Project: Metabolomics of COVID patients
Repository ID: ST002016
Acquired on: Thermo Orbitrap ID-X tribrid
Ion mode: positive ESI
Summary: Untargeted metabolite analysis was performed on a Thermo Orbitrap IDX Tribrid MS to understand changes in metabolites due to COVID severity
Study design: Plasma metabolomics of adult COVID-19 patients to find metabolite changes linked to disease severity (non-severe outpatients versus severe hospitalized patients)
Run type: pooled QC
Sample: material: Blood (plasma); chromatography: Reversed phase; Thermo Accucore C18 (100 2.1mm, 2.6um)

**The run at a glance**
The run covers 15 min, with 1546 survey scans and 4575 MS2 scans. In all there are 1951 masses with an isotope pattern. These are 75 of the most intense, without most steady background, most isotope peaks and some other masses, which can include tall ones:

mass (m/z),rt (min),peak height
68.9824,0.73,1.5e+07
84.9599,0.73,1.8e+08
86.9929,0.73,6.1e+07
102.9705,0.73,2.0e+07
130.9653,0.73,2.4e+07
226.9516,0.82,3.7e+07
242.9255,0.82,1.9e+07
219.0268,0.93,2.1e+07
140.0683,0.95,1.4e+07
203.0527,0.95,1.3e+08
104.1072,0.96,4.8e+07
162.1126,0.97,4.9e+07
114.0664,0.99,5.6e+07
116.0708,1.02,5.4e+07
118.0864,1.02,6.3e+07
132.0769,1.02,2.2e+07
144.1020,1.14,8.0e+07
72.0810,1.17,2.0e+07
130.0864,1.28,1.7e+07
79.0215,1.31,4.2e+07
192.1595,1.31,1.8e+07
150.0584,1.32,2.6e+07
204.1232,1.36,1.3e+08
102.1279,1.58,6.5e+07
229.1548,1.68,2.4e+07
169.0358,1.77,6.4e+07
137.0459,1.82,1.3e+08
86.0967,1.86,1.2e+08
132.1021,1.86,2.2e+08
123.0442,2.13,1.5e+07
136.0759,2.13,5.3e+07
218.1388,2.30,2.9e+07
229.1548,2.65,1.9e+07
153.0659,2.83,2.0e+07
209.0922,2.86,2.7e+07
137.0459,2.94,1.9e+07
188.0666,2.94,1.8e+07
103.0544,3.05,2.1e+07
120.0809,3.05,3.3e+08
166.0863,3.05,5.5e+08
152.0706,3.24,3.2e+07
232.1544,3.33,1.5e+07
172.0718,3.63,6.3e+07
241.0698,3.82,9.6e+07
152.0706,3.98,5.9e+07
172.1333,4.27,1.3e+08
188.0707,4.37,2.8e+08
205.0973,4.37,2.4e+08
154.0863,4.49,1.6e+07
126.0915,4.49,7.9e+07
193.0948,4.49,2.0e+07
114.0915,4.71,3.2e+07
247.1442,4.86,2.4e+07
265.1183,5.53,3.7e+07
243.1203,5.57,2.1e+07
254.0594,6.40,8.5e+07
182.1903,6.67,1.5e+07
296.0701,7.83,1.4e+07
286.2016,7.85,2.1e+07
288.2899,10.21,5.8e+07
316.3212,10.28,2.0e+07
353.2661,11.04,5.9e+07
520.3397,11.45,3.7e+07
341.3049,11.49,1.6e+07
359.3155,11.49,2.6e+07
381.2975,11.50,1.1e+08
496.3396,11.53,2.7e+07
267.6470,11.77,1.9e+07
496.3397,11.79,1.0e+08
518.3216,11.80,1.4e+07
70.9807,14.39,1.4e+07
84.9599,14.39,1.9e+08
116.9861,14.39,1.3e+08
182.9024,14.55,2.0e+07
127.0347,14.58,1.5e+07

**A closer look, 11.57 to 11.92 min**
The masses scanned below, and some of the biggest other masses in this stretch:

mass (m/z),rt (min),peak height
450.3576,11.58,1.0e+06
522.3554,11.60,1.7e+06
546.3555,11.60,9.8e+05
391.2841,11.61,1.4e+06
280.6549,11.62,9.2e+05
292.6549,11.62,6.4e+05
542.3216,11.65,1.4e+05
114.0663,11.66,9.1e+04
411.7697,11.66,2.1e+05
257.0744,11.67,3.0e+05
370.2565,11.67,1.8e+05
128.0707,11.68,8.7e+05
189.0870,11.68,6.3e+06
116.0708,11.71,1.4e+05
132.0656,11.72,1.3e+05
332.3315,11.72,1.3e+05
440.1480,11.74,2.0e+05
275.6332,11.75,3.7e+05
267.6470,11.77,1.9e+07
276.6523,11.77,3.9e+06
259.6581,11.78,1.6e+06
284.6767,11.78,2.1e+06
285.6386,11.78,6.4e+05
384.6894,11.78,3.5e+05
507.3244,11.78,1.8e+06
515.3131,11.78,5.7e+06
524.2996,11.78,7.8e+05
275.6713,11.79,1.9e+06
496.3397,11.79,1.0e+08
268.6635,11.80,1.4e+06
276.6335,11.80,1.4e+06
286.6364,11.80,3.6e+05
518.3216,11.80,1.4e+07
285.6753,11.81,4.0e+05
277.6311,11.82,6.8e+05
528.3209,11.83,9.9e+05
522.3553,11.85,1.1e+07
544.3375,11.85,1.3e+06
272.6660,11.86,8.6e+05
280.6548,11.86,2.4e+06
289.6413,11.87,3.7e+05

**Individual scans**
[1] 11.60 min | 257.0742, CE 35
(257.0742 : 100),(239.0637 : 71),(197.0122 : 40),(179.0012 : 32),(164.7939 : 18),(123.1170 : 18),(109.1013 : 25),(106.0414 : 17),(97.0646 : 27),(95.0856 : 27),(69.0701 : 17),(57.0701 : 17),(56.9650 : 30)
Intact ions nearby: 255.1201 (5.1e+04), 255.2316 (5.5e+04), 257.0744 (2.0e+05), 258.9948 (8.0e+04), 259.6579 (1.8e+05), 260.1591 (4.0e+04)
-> Tentatively Ethylenediaminetriacetic acid, O=C(O)CNCCN(CC(=O)O)CC(=O)O (C8H14N2O6, [M+Na]+). This ion alone may not settle the call.
Annotated peaks: m/z 57.0701 C4H9+; m/z 69.0701 C5H9+; m/z 95.0856 C7H11+; m/z 97.0646 C6H9O+; m/z 106.0414 C7H6O+•; m/z 239.0637 C8H12N2NaO5+; m/z 257.0742 precursor

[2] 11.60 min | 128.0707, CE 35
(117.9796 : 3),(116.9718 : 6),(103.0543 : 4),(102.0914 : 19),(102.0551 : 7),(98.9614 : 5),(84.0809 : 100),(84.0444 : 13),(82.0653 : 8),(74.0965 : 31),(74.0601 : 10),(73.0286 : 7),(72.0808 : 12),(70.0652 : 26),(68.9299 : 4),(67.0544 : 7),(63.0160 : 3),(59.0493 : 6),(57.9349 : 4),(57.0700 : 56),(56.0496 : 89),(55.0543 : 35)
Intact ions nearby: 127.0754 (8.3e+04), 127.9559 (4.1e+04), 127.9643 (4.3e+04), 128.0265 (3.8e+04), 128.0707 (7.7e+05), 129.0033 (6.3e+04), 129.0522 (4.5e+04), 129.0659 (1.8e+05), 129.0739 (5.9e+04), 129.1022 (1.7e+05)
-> Composition C6H10NO2+; not identified further.
Annotated peaks: m/z 55.0543 C4H7+; m/z 56.0496 C3H6N+; m/z 57.0700 C4H9+; m/z 59.0493 C3H7O+; m/z 67.0544 C5H7+; m/z 70.0652 C4H8N+; m/z 72.0808 C4H10N+; m/z 73.0286 C3H5O2+; m/z 74.0601 C3H8NO+; m/z 82.0653 C5H8N+; m/z 84.0444 C4H6NO+; m/z 84.0809 C5H10N+; m/z 102.0551 C4H8NO2+

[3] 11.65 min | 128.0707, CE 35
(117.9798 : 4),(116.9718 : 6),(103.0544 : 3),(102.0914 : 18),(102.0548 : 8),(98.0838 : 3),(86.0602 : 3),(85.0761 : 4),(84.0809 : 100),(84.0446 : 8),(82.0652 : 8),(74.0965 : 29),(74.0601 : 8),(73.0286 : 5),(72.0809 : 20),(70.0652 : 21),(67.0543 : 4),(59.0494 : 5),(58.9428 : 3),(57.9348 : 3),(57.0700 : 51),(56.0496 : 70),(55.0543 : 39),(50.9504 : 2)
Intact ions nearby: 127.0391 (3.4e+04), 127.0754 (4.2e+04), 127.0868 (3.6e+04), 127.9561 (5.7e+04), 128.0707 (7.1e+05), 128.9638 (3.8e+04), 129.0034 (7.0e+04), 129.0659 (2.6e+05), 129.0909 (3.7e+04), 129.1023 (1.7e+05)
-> Composition C6H10NO2+; not identified further.
Annotated peaks: m/z 55.0543 C4H7+; m/z 56.0496 C3H6N+; m/z 57.0700 C4H9+; m/z 59.0494 C3H7O+; m/z 67.0543 C5H7+; m/z 70.0652 C4H8N+; m/z 72.0809 C4H10N+; m/z 73.0286 C3H5O2+; m/z 74.0601 C3H8NO+; m/z 82.0652 C5H8N+; m/z 84.0446 C4H6NO+; m/z 84.0809 C5H10N+; m/z 102.0548 C4H8NO2+

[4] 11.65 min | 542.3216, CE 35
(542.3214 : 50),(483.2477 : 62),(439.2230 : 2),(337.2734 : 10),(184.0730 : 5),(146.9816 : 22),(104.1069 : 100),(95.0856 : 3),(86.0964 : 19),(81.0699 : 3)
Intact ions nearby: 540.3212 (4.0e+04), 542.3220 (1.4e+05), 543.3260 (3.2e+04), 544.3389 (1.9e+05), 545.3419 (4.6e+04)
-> Ion C26H50NNaO7P+, likely [M+Na]+ of C26H50NO7P; structure open. Likely class: Glycerophospholipids.
Annotated peaks: m/z 86.0964 C5H12N+; m/z 104.1069 C5H14NO+; m/z 146.9816 C2H5NaO4P+; m/z 337.2734 C21H37O3+; m/z 483.2477 C23H41NaO7P+; m/z 542.3214 precursor

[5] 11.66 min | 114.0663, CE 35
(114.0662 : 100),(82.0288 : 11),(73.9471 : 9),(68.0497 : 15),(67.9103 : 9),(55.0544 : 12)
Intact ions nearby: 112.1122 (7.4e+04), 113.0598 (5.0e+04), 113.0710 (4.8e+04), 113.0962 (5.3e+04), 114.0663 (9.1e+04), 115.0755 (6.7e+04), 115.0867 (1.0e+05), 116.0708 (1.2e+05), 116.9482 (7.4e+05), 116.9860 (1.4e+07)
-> Ion C4H8N3O+, likely [M+H]+ of C4H7N3O; structure open.

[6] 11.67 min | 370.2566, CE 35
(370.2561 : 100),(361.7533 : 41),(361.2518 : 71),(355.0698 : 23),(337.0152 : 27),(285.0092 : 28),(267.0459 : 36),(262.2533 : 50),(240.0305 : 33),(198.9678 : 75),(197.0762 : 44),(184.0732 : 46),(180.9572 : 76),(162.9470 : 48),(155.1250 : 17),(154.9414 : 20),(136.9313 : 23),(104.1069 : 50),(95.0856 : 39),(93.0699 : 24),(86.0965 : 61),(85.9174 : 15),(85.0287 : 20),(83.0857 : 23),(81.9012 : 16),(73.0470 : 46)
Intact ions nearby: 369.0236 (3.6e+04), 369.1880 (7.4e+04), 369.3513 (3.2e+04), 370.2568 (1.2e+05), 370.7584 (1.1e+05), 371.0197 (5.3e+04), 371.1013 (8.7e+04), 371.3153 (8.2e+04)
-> Low-mass fragments fit 104.1069 C5H14NO+, 95.0856 C7H11+, 93.0699 C7H9+, 86.0965 C5H12N+, 85.0287 C4H5O2+, 83.0857 C6H11+. Often a marker: 104.1069 (choline); isomers are possible.

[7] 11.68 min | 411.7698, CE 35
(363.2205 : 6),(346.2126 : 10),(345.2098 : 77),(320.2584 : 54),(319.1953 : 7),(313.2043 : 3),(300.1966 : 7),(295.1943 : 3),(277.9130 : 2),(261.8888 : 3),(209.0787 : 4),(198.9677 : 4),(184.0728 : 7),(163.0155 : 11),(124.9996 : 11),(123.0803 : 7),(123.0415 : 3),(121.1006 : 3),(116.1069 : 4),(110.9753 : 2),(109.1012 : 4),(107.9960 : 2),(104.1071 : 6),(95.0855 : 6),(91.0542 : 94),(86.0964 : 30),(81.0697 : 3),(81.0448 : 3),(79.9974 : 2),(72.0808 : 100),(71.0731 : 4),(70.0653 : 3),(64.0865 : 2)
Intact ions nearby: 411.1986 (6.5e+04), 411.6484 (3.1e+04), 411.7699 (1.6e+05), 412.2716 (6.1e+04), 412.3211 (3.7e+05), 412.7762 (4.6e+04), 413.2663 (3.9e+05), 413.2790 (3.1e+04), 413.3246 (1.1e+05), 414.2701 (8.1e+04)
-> Low-mass fragments fit 123.0803 C8H11O+, 104.1071 C5H14NO+, 95.0855 C7H11+, 91.0542 C7H7+, 86.0964 C5H12N+, 72.0808 C4H10N+. Often a marker: 91.0542 (benzyl or tropylium); isomers are possible. The spectrum may be mixed.

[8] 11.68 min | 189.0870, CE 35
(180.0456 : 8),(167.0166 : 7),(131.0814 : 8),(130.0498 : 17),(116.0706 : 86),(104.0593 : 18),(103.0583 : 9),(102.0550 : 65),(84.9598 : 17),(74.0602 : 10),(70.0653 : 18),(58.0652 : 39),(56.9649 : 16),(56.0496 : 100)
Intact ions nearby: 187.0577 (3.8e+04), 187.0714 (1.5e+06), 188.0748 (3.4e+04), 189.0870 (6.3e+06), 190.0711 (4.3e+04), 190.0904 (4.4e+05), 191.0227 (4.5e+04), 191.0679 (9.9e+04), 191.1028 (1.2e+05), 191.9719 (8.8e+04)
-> Composition C7H13N2O4+; not identified further.
Annotated peaks: m/z 56.0496 C3H6N+; m/z 58.0652 C3H8N+; m/z 70.0653 C4H8N+; m/z 74.0602 C3H8NO+; m/z 102.0550 C4H8NO2+; m/z 116.0706 C5H10NO2+; m/z 130.0498 C5H8NO3+; m/z 131.0814 C5H11N2O2+

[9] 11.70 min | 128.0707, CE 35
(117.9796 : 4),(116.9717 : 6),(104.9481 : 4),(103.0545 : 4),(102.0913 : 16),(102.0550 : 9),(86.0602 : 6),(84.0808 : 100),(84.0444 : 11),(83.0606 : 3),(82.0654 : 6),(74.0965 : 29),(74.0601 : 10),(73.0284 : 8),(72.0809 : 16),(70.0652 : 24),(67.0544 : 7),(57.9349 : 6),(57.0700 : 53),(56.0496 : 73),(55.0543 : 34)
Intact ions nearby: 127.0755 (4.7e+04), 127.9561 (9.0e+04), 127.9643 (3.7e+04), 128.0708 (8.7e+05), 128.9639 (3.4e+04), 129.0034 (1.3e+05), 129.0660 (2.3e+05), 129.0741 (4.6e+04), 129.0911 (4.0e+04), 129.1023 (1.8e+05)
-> Composition C6H10NO2+; not identified further.
Annotated peaks: m/z 55.0543 C4H7+; m/z 56.0496 C3H6N+; m/z 57.0700 C4H9+; m/z 67.0544 C5H7+; m/z 70.0652 C4H8N+; m/z 72.0809 C4H10N+; m/z 73.0284 C3H5O2+; m/z 74.0601 C3H8NO+; m/z 82.0654 C5H8N+; m/z 84.0444 C4H6NO+; m/z 84.0808 C5H10N+; m/z 86.0602 C4H8NO+; m/z 102.0550 C4H8NO2+

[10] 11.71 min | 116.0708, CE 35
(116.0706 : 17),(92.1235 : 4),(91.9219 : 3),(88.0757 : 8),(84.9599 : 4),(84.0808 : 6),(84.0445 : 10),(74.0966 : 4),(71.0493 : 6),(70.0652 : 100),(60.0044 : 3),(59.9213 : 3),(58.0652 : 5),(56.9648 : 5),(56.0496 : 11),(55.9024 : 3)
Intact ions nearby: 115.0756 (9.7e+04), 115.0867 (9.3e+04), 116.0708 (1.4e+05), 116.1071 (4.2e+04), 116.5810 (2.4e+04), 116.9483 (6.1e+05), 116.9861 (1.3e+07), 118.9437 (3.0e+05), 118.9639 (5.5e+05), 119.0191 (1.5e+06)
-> Ion C5H10NO2+, likely [M+H]+ of C5H9NO2; structure open.
Structure candidates for C5H9NO2 [M+H]+, most likely first: Proline, O=C(O)C1CCCN1, p=0.35; none of these, p=0.65
Annotated peaks: m/z 56.0496 C3H6N+; m/z 58.0652 C3H8N+; m/z 70.0652 C4H8N+; m/z 71.0493 C4H7O+; m/z 84.0445 C4H6NO+; m/z 88.0757 C4H10NO+; m/z 116.0706 precursor

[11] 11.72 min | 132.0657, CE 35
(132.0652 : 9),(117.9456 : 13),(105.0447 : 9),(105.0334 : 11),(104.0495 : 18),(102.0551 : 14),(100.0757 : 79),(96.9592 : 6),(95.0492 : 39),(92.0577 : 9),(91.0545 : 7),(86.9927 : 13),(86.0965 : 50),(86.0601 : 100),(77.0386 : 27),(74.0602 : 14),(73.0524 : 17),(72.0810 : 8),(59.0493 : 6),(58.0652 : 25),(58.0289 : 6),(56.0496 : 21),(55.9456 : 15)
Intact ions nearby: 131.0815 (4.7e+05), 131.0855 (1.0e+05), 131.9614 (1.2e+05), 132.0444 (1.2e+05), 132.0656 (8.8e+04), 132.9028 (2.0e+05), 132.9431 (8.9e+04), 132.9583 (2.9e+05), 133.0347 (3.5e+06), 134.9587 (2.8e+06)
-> Ion C5H10NO3+, likely [M+H]+ of C5H9NO3; structure open. The spectrum may be mixed.

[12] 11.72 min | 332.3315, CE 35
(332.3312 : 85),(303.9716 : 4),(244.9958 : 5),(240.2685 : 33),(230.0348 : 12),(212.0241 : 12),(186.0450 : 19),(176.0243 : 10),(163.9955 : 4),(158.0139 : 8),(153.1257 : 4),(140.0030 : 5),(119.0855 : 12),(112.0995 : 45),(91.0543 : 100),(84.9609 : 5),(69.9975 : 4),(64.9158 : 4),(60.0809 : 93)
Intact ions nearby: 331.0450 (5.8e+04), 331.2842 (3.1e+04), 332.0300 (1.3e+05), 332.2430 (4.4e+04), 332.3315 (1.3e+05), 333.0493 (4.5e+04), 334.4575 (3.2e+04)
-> Ion C23H42N+, likely [M]+ of C23H42N; structure open.
Structure candidates for C23H42N [M]+, most likely first: Benzyl-dimethyl-tetradecylammonium, CCCCCCCCCCCCCC[N+](C)(C)Cc1ccccc1, p=0.16; CCCCCCCCCCCCC(Cc1ccccc1)[N+](C)(C)C (in silico), p=0.07; C[N+](C)(C)CCCCCCCCCCCCCCc1ccccc1 (in silico), p=0.04; none of these, p=0.73
Annotated peaks: m/z 60.0809 C3H10N+; m/z 91.0543 C7H7+; m/z 119.0855 C9H11+; m/z 240.2685 C16H34N+; m/z 332.3312 precursor

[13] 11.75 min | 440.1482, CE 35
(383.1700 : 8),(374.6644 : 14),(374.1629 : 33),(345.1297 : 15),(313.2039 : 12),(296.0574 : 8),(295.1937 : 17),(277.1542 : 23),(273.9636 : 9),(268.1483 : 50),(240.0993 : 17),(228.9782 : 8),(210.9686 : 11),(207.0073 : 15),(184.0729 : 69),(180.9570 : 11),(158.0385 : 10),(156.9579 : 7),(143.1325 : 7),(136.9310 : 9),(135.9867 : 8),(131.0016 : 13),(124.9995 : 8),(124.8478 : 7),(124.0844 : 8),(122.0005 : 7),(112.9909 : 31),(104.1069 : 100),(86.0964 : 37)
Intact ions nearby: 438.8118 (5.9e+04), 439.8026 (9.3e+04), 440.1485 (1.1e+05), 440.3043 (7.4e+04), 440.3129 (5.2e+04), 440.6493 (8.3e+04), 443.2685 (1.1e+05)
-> Low-mass fragments fit 104.1069 C5H14NO+, 86.0964 C5H12N+. Often a marker: 104.1069 (choline); isomers are possible. The spectrum may be mixed.

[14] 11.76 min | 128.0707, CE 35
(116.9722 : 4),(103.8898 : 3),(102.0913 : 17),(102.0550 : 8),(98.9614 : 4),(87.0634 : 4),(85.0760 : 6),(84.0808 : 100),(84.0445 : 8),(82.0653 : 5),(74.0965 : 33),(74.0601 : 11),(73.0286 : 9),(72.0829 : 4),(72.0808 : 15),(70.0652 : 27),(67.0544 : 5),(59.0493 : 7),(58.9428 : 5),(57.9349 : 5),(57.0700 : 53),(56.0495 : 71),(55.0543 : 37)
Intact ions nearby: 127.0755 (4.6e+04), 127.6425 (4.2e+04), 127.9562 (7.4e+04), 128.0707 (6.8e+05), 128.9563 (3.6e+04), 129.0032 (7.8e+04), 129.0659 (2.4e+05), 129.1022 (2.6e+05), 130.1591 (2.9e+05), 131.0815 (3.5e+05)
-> Composition C6H10NO2+; not identified further.
Annotated peaks: m/z 55.0543 C4H7+; m/z 56.0495 C3H6N+; m/z 57.0700 C4H9+; m/z 59.0493 C3H7O+; m/z 67.0544 C5H7+; m/z 70.0652 C4H8N+; m/z 72.0808 C4H10N+; m/z 73.0286 C3H5O2+; m/z 74.0601 C3H8NO+; m/z 82.0653 C5H8N+; m/z 84.0445 C4H6NO+; m/z 84.0808 C5H10N+; m/z 102.0550 C4H8NO2+

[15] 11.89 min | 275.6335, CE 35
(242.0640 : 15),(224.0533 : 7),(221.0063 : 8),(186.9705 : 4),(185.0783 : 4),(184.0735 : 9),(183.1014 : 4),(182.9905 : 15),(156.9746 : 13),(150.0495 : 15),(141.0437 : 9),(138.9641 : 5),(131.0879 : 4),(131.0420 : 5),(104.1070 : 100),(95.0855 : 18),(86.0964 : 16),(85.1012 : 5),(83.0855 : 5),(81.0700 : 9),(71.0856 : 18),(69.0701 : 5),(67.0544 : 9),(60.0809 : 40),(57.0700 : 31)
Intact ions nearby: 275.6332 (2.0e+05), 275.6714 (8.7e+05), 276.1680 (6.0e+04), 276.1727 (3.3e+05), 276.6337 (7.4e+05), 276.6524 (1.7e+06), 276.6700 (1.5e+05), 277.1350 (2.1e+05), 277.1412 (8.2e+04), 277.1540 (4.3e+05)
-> Low-mass fragments fit 71.0856 C5H11+, 69.0701 C5H9+, 67.0544 C5H7+, 60.0809 C3H10N+, 57.0700 C4H9+. The spectrum may be mixed.

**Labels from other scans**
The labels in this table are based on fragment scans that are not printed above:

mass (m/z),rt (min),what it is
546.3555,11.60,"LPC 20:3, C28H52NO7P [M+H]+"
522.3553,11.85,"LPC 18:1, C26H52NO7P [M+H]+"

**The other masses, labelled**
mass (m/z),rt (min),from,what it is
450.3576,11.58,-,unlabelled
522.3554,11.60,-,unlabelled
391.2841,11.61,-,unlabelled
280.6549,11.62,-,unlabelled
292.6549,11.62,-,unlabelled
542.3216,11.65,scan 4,probably C26H50NO7P [M+Na]+
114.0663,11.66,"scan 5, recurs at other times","probably C4H7N3O [M+H]+ (perhaps background, or a peak's tail)"
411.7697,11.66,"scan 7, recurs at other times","unlabelled (perhaps background, or a peak's tail)"
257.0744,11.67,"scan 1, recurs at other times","tentatively Ethylenediaminetriacetic acid, C8H14N2O6 [M+Na]+ (perhaps background, or a peak's tail)"
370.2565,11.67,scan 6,unlabelled
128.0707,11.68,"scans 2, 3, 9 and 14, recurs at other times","C6H10NO2+ (perhaps background, or a peak's tail)"
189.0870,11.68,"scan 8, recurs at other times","C7H13N2O4+ (perhaps background, or a peak's tail)"
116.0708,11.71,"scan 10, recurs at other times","probably C5H9NO2 [M+H]+ (perhaps background, or a peak's tail)"
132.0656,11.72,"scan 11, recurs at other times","probably C5H9NO3 [M+H]+ (the spectrum may be mixed) (perhaps background, or a peak's tail)"
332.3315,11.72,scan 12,probably C23H42N [M]+
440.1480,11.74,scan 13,unlabelled
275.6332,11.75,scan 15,unlabelled
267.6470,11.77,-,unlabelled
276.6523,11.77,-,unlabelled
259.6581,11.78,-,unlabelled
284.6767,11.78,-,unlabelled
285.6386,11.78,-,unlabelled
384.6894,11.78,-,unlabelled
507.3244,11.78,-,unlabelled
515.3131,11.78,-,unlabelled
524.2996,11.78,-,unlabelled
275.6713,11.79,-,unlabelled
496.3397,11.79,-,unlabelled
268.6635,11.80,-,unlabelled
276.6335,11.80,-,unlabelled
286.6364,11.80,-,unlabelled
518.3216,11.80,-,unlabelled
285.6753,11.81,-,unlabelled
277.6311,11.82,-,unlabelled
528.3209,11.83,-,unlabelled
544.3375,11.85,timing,probably [M+Na]+ of the molecule that gives 522.3553 (LPC 18:1)
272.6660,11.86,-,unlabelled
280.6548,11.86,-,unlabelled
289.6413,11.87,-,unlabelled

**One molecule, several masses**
- At 11.85 min, 2 masses probably come from one molecule, LPC 18:1 (C26H52NO7P): 522.3553 [M+H]+ and 544.3375 [M+Na]+.